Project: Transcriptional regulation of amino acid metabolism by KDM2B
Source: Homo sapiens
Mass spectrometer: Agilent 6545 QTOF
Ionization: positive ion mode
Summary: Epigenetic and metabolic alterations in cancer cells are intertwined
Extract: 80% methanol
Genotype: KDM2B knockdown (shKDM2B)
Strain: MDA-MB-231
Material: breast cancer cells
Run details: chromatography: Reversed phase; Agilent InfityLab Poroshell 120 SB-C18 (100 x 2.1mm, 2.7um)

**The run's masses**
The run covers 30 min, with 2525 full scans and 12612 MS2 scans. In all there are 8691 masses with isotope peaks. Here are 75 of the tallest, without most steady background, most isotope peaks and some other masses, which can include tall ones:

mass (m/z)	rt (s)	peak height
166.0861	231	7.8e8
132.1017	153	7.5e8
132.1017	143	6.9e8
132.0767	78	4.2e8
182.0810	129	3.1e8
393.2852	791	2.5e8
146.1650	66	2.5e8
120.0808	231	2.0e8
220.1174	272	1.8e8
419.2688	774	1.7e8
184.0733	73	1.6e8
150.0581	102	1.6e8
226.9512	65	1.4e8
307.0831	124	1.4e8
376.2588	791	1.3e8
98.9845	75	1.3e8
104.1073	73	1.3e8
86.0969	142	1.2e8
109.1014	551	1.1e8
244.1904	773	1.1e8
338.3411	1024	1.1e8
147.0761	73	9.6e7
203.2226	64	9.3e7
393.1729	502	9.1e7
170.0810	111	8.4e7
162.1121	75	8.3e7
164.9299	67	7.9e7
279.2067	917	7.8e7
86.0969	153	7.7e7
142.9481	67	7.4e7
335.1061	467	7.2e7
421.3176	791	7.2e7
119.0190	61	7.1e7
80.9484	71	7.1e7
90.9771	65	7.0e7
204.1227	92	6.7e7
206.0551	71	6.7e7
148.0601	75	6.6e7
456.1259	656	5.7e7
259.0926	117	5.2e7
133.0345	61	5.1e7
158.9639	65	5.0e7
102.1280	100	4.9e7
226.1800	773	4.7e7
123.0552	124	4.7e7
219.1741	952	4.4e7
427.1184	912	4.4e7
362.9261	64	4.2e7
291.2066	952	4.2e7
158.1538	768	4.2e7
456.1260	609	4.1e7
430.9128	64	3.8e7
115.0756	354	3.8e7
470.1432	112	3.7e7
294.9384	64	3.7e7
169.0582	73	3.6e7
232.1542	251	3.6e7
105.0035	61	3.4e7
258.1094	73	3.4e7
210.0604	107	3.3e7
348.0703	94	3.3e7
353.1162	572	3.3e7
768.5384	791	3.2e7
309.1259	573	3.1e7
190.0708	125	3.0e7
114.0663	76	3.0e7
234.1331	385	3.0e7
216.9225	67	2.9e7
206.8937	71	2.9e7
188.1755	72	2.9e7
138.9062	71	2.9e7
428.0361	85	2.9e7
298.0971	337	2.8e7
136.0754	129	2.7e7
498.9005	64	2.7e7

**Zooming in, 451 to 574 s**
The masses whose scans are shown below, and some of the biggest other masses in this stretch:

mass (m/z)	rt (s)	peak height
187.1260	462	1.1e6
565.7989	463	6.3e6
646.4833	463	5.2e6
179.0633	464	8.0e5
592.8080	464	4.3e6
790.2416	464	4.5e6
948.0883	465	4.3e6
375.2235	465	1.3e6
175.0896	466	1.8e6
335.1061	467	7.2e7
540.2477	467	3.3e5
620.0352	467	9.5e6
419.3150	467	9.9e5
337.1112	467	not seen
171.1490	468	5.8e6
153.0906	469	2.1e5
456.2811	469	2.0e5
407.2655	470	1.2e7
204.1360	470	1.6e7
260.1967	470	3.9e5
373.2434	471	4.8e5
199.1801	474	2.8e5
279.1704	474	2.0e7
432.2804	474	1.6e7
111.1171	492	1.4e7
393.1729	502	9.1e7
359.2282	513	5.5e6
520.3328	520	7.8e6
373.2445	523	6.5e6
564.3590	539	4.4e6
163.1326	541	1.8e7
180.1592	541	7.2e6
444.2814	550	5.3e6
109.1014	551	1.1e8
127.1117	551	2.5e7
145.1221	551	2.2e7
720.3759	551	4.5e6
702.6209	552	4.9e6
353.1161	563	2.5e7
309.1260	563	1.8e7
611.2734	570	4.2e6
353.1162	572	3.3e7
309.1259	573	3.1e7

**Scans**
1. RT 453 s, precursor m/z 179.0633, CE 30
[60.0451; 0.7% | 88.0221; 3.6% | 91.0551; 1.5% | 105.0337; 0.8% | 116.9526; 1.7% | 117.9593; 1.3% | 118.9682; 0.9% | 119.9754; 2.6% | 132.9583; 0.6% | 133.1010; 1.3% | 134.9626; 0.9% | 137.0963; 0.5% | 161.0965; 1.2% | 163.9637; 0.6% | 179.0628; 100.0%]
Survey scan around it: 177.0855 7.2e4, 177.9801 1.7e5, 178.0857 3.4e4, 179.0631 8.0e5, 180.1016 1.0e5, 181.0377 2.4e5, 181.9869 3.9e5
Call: Likely inorganic or metal-containing ion. This scan alone may not settle the call. Confidence 0.78.

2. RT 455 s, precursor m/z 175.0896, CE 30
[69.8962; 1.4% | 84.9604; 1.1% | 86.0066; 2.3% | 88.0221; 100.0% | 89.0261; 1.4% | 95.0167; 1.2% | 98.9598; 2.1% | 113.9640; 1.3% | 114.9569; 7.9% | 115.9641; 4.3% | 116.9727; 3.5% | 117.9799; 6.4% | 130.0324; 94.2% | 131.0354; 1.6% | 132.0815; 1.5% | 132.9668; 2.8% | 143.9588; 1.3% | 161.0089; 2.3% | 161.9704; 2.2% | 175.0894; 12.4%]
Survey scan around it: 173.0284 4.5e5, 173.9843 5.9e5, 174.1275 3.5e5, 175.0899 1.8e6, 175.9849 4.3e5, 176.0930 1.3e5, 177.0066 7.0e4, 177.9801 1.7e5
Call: Ion C7H15N2OS+, likely [M+H]+ of C7H14N2OS; structure open. Confidence 0.89.
Fragment ions:
88.0221 C3H6NS+ (loss of C4H9NO)
130.0324 C5H8NOS+ (loss of C2H7N)
175.0894 precursor
Chance of each structure for C7H14N2OS [M+H]+:
N,N-dimethylmorpholine-4-carbothioamide, CN(C)C(=S)N1CCOCC1 (0.37)
none of these (0.63)

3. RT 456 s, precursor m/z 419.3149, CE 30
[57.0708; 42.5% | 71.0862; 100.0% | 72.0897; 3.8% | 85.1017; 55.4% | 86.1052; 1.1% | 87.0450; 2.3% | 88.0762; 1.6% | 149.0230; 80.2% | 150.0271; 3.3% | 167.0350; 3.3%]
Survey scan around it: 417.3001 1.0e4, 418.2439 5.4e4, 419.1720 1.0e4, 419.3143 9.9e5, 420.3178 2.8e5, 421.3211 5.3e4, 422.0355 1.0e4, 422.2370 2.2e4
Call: Small ions: 85.1017 C6H13+, 71.0862 C5H11+. No confident formula. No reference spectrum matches.

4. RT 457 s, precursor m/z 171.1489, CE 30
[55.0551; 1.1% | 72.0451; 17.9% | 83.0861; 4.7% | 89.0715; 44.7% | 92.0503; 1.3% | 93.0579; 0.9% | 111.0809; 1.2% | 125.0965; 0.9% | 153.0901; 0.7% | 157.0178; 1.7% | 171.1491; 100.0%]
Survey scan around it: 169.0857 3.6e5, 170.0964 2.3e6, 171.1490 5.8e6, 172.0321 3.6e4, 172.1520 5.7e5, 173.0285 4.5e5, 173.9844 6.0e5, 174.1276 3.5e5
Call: [M+H]+ of C9H18N2O; best candidate, uncertain: 3-Cyclohexyl-1,1-dimethylurea, CN(C)C(=O)NC1CCCCC1. Confidence 0.66.
Fragment ions:
72.0451 C3H6NO+ (loss of C6H13N)
83.0861 C6H11+ (loss of C3H8N2O)
89.0715 C3H9N2O+ (loss of C6H10)
171.1491 precursor
Chance of each structure for C9H18N2O [M+H]+:
3-Cyclohexyl-1,1-dimethylurea, CN(C)C(=O)NC1CCCCC1 (0.66)
none of these (0.34)

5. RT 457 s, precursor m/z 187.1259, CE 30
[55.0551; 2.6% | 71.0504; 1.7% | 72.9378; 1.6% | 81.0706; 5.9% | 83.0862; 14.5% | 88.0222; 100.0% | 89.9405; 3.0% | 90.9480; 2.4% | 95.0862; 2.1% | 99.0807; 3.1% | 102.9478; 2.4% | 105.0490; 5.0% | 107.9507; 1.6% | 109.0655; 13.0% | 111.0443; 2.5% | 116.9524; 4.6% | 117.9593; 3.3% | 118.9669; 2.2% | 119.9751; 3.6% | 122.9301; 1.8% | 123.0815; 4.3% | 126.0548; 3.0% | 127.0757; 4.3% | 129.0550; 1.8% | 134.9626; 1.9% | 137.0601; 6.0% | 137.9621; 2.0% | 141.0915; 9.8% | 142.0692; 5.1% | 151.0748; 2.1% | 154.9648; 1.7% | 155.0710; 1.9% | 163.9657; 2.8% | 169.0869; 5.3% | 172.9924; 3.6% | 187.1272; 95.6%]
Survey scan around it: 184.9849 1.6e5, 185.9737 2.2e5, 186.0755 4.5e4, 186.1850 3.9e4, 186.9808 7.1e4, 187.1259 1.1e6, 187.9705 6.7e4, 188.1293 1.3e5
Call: Ion C9H19N2S+, likely [M+H]+ of C9H18N2S; structure open. Confidence 0.73.
Fragment ions:
81.0706 C6H9+ (loss of C3H10N2S)
83.0862 C6H11+ (loss of C3H8N2S)
88.0222 C3H6NS+ (loss of C6H13N)
105.0490 C3H9N2S+ (loss of C6H10)
142.0692 C7H12NS+ (loss of C2H7N)
187.1272 precursor
Chance of each structure for C9H18N2S [M+H]+:
3-cyclohexyl-1,1-dimethylthiourea, CN(C)C(=S)NC1CCCCC1 (0.45)
none of these (0.55)

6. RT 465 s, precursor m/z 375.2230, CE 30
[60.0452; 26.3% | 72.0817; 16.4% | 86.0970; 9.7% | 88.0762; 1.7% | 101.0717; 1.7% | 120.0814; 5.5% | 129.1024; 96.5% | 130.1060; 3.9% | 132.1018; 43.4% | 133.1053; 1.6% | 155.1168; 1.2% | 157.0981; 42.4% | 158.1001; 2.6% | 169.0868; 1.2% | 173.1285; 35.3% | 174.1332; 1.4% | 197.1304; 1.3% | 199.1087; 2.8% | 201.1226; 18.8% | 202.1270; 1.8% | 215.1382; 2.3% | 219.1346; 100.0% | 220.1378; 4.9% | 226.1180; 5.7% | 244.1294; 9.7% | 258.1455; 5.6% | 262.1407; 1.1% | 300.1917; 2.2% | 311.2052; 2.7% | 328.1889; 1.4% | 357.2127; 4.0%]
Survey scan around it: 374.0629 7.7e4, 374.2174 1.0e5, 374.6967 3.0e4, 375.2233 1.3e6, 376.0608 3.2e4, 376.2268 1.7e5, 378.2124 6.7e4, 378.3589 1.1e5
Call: Ion C16H31N4O6+, likely [M+H]+ of C16H30N4O6; structure open. Confidence 0.99.
Fragment ions:
60.0452 C2H6NO+
72.0817 C4H10N+
86.0970 C5H12N+
120.0814 C8H10N+
129.1024 C6H13N2O+
132.1018 C6H14NO2+
157.0981 C7H13N2O2+
173.1285 C8H17N2O2+
219.1346 C9H19N2O4+ (loss of C7H12N2O2)
244.1294 C10H18N3O4+ (loss of C6H13NO2)
258.1455 C11H20N3O4+ (loss of C5H11NO2)

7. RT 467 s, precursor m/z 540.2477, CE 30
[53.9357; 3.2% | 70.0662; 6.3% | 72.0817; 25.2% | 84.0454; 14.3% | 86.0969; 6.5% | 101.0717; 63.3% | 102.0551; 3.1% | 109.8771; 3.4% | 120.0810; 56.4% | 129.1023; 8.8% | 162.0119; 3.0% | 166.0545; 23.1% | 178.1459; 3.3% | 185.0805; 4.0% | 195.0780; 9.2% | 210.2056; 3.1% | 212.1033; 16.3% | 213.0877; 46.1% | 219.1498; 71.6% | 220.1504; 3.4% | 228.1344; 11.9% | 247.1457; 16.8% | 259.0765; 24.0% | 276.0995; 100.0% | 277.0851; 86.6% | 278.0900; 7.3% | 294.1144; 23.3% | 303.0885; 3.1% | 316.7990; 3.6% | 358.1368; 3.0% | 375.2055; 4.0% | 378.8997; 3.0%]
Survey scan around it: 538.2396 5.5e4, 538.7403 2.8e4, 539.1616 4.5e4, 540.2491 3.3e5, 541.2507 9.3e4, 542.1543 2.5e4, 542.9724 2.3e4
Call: Ion C24H38N5O7S+, likely [M+H]+ of C24H37N5O7S; structure open. Confidence 0.81.
Fragment ions:
70.0662 C4H8N+
72.0817 C4H10N+
84.0454 C4H6NO+
86.0969 C5H12N+
101.0717 C4H9N2O+
120.0810 C8H10N+
129.1023 C6H13N2O+
166.0545 C5H12NO3S+
195.0780 C9H11N2O3+
212.1033 C9H14N3O3+
213.0877 C9H13N2O4+
219.1498 C13H19N2O+
228.1344 C10H18N3O3+
247.1457 C14H19N2O2+
276.0995 C13H14N3O4+
Chance of each structure for C24H37N5O7S [M+H]+:
CC(C)C(NC(=O)C(N)Cc1ccccc1)C(=O)NC(CCC(N)=O)C(=O)NC(CCS(C)=O)C(=O)O (in silico) (0.19)
none of these (0.81)

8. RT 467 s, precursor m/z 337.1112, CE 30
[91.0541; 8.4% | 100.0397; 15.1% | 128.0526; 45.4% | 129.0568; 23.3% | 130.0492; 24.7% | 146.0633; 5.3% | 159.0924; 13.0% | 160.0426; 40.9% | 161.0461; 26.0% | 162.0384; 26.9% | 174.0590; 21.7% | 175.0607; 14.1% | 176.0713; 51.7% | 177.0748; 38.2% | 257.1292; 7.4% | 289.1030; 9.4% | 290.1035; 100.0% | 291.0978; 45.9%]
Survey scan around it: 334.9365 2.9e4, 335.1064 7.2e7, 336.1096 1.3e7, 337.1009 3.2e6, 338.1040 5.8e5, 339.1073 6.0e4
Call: Precursor loses C6H10O5 to 175.0607. Small ions: 161.0461 C7H5N4O+, 159.0924 C10H11N2+, 100.0397 C4H6NO2+, 91.0541 C7H7+. No confident formula. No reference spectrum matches.

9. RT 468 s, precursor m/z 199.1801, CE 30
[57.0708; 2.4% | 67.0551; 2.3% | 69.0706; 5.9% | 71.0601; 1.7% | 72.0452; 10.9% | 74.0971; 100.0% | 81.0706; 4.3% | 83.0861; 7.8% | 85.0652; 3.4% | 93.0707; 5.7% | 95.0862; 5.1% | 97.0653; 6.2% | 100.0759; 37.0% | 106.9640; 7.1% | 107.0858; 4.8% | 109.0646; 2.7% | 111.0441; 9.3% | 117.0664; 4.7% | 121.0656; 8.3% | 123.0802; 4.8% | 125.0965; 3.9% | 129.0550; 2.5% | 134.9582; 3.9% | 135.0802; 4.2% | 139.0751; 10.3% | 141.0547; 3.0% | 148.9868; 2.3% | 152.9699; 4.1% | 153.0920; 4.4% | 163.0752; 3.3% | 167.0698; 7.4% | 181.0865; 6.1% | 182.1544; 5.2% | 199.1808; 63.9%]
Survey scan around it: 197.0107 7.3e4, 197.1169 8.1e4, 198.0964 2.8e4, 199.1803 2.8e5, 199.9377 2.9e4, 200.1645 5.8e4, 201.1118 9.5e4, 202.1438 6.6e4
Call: Ion C11H23N2O+, likely [M+H]+ of C11H22N2O; structure open. Confidence 0.91.
Fragment ions:
69.0706 C5H9+ (loss of C6H14N2O)
72.0452 C3H6NO+ (loss of C8H17N)
74.0971 C4H12N+ (loss of C7H11NO)
81.0706 C6H9+ (loss of C5H14N2O)
83.0861 C6H11+ (loss of C5H12N2O)
93.0707 C7H9+
95.0862 C7H11+ (loss of C4H12N2O)
97.0653 C6H9O+ (loss of C5H14N2)
100.0759 C5H10NO+ (loss of C6H13N)
107.0858 C8H11+
182.1544 C11H20NO+ (loss of NH3)
199.1808 precursor
Chance of each structure for C11H22N2O [M+H]+:
3-cyclohexyl-1,1-diethylurea, CCN(CC)C(=O)NC1CCCCC1 (0.42)
3-(cyclopentylmethyl)-1,1-diethylurea, CCN(CC)C(=O)NCC1CCCC1 (0.06)
none of these (0.52)

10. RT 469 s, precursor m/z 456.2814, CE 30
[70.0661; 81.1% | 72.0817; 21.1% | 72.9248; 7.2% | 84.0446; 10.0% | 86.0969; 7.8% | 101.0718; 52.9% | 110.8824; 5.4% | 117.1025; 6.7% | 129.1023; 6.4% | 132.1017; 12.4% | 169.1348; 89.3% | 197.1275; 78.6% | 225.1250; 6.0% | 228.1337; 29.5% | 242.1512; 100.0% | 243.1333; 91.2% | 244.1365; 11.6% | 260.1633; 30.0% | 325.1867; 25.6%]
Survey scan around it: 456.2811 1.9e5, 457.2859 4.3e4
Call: Ion C21H38N5O6+, likely [M+H]+ of C21H37N5O6; structure open. Confidence 0.93.
Fragment ions:
70.0661 C4H8N+
72.0817 C4H10N+
84.0446 C4H6NO+
86.0969 C5H12N+
101.0718 C4H9N2O+
117.1025 C5H13N2O+
129.1023 C6H13N2O+
132.1017 C6H14NO2+
169.1348 C9H17N2O+
197.1275 C8H15N5O+•
225.1250 C11H17N2O3+
242.1512 C11H20N3O3+
243.1333 C9H17N5O3+•

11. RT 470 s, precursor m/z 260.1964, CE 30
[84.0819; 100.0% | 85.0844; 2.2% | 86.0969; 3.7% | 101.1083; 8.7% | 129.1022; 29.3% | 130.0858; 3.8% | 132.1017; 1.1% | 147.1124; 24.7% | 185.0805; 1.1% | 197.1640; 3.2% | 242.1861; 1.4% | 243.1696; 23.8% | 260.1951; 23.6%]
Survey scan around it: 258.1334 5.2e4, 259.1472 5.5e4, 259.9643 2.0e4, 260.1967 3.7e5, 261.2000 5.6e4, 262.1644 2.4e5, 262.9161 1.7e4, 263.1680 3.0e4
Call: [M+H]+ of C12H25N3O3; a weak lead is H-Lys-Leu-OH, CC(C)CC(NC(=O)C(N)CCCCN)C(=O)O or something close to it. Confidence 0.58. Class: Carboxylic acids and derivatives.
Fragment ions:
84.0819 C5H10N+ (loss of C7H16N2O3)
101.1083 C5H13N2+ (loss of C7H13NO3)
129.1022 C6H13N2O+ (loss of C6H13NO2)
147.1124 C6H15N2O2+ (loss of C6H11NO)
260.1951 precursor

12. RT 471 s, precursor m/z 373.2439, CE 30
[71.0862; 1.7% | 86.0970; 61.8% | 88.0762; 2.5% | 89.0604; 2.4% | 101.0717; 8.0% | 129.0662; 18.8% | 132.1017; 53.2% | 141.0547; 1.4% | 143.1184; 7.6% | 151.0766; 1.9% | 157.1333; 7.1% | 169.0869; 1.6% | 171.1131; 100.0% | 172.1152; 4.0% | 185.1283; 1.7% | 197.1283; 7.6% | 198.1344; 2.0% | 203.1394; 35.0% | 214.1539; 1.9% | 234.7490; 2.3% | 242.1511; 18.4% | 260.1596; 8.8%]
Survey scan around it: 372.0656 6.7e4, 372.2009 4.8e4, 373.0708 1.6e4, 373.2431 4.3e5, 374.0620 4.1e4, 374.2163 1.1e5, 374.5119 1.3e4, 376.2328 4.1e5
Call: Ion C17H33N4O5+, likely [M+H]+ of C17H32N4O5; structure open. Confidence 1.00.
Fragment ions:
86.0970 C5H12N+
101.0717 C4H9N2O+
129.0662 C5H9N2O2+
132.1017 C6H14NO2+
143.1184 C7H15N2O+
157.1333 C8H17N2O+
171.1131 C8H15N2O2+
197.1283 C10H17N2O2+ (loss of C7H16N2O3)
203.1394 C9H19N2O3+ (loss of C8H14N2O2)
242.1511 C11H20N3O3+ (loss of C6H13NO2)

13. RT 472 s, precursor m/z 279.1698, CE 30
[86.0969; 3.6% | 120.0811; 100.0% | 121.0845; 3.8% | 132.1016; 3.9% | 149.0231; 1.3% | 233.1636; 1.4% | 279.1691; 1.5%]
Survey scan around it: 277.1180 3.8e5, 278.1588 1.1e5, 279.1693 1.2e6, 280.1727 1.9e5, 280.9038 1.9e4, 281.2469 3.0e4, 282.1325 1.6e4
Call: Neutral formula C15H22N2O3 ([M+H]+); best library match H-Phe-Leu-OH, SMILES CC(C)CC(NC(=O)C(N)Cc1ccccc1)C(=O)O. The spectrum does not separate it from Phenylalanylisoleucine (CCC(C)C(NC(=O)C(N)Cc1ccccc1)C(=O)O).
Fragment ions:
86.0969 C5H12N+ (loss of C10H11NO3)
120.0811 C8H10N+ (loss of C7H13NO3)
132.1016 C6H14NO2+ (loss of C9H9NO)
279.1691 precursor

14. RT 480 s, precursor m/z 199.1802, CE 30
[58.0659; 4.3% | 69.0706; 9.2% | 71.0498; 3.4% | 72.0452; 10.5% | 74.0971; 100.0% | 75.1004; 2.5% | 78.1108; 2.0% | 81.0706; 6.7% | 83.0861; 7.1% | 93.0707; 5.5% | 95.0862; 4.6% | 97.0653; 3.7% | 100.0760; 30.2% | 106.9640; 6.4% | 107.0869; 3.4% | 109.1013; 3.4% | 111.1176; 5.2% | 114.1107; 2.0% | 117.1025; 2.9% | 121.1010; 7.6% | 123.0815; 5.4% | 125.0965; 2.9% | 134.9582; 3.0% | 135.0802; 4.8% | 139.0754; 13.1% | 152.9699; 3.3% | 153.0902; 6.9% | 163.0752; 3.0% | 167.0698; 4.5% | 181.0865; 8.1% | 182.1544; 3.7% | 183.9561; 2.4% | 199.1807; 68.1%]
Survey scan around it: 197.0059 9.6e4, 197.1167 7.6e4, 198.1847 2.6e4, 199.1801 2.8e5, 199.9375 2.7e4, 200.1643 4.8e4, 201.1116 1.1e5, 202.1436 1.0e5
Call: Ion C11H23N2O+, likely [M+H]+ of C11H22N2O; structure open. Confidence 0.92. Class: Organic carbonic acids and derivatives.
Fragment ions:
58.0659 C3H8N+ (loss of C8H15NO)
69.0706 C5H9+ (loss of C6H14N2O)
72.0452 C3H6NO+ (loss of C8H17N)
74.0971 C4H12N+ (loss of C7H11NO)
81.0706 C6H9+ (loss of C5H14N2O)
83.0861 C6H11+ (loss of C5H12N2O)
93.0707 C7H9+
95.0862 C7H11+ (loss of C4H12N2O)
100.0760 C5H10NO+ (loss of C6H13N)
111.1176 C8H15+ (loss of C3H8N2O)
121.1010 C9H13+
199.1807 precursor
Chance of each structure for C11H22N2O [M+H]+:
3-cyclohexyl-1,1-diethylurea, CCN(CC)C(=O)NC1CCCCC1 (0.42)
3-(cyclopentylmethyl)-1,1-diethylurea, CCN(CC)C(=O)NCC1CCCC1 (0.06)
none of these (0.52)

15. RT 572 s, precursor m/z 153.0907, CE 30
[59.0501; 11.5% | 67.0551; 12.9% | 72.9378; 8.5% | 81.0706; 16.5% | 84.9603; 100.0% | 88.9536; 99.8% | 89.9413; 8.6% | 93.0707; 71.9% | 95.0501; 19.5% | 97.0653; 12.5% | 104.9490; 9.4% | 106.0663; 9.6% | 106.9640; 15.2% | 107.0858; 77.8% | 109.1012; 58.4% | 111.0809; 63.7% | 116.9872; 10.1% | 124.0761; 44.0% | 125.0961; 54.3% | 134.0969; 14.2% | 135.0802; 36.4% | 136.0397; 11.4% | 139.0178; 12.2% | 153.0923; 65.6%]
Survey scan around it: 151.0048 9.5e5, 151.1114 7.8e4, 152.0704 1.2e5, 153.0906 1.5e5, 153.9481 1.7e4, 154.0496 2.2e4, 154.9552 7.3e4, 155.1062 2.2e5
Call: Ion C9H13O2+, likely [M+H]+ of C9H12O2; structure open. Confidence 0.72.
Fragment ions:
59.0501 C3H7O+ (loss of C6H6O)
67.0551 C5H7+ (loss of C4H6O2)
81.0706 C6H9+ (loss of C3H4O2)
93.0707 C7H9+ (loss of C2H4O2)
95.0501 C6H7O+ (loss of C3H6O)
97.0653 C6H9O+ (loss of C3H4O)
107.0858 C8H11+ (loss of CH2O2)
109.1012 C8H13+ (loss of CO2)
111.0809 C7H11O+ (loss of C2H2O)
125.0961 C8H13O+ (loss of CO)
135.0802 C9H11O+ (loss of H2O)
153.0923 precursor
Chance of each structure for C9H12O2 [M+H]+:
[(2Z,4Z)-hepta-2,4,6-trienyl] acetate, C=CC=CC=CCOC(C)=O (0.05)
2-bicyclo[2.2.1]hept-5-enyl acetate, CC(=O)OC1CC2C=CC1C2 (0.05)
none of these (0.90)

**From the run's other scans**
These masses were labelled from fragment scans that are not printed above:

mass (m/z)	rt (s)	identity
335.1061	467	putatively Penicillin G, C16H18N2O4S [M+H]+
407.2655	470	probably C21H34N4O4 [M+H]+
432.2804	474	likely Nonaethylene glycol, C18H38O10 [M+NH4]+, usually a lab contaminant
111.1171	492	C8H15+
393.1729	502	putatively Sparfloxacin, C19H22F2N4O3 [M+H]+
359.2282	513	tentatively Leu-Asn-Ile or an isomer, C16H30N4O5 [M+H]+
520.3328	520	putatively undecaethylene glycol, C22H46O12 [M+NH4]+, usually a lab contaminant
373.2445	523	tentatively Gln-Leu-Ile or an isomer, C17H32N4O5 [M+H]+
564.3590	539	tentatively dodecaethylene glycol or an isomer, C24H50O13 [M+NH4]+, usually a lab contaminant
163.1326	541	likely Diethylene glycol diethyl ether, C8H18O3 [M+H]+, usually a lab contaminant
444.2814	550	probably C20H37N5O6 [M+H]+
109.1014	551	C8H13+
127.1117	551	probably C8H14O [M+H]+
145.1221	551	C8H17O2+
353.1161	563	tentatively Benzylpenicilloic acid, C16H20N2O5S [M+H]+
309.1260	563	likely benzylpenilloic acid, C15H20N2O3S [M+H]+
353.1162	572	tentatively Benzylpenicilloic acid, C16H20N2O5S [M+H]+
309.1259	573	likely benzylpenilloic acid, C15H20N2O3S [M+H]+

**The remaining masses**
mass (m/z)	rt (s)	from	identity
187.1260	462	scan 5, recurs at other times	probably C9H18N2S [M+H]+ (perhaps background, or a peak's tail)
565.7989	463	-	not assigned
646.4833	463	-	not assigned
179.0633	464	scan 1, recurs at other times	probably an inorganic or metal-containing ion (perhaps background, or a peak's tail)
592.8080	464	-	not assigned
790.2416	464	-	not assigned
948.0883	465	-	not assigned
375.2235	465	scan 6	probably C16H30N4O6 [M+H]+
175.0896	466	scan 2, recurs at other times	probably C7H14N2OS [M+H]+ (perhaps background, or a peak's tail)
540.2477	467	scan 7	probably C24H37N5O7S [M+H]+
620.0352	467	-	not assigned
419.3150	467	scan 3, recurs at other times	not assigned (perhaps background, or a peak's tail)
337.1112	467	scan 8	not assigned
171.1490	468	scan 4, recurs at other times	tentatively 3-Cyclohexyl-1,1-dimethylurea, C9H18N2O [M+H]+ (perhaps background, or a peak's tail)
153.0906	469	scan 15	probably C9H12O2 [M+H]+
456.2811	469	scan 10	probably C21H37N5O6 [M+H]+
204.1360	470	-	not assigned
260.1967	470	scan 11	tentatively H-Lys-Leu-OH or an isomer, C12H25N3O3 [M+H]+
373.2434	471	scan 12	probably C17H32N4O5 [M+H]+
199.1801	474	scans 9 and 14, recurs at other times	probably C11H22N2O [M+H]+ (perhaps background, or a peak's tail)
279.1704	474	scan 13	putatively H-Phe-Leu-OH or an isomer, C15H22N2O3 [M+H]+
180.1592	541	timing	probably [M+NH4]+ of the molecule that gives 163.1326 (likely Diethylene glycol diethyl ether), usually a lab contaminant
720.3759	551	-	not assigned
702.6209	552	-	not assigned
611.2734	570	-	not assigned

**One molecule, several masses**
- At 541 s, 2 masses probably come from one molecule, likely Diethylene glycol diethyl ether (C8H18O3), usually a lab contaminant: 163.1326 [M+H]+ and 180.1592 [M+NH4]+.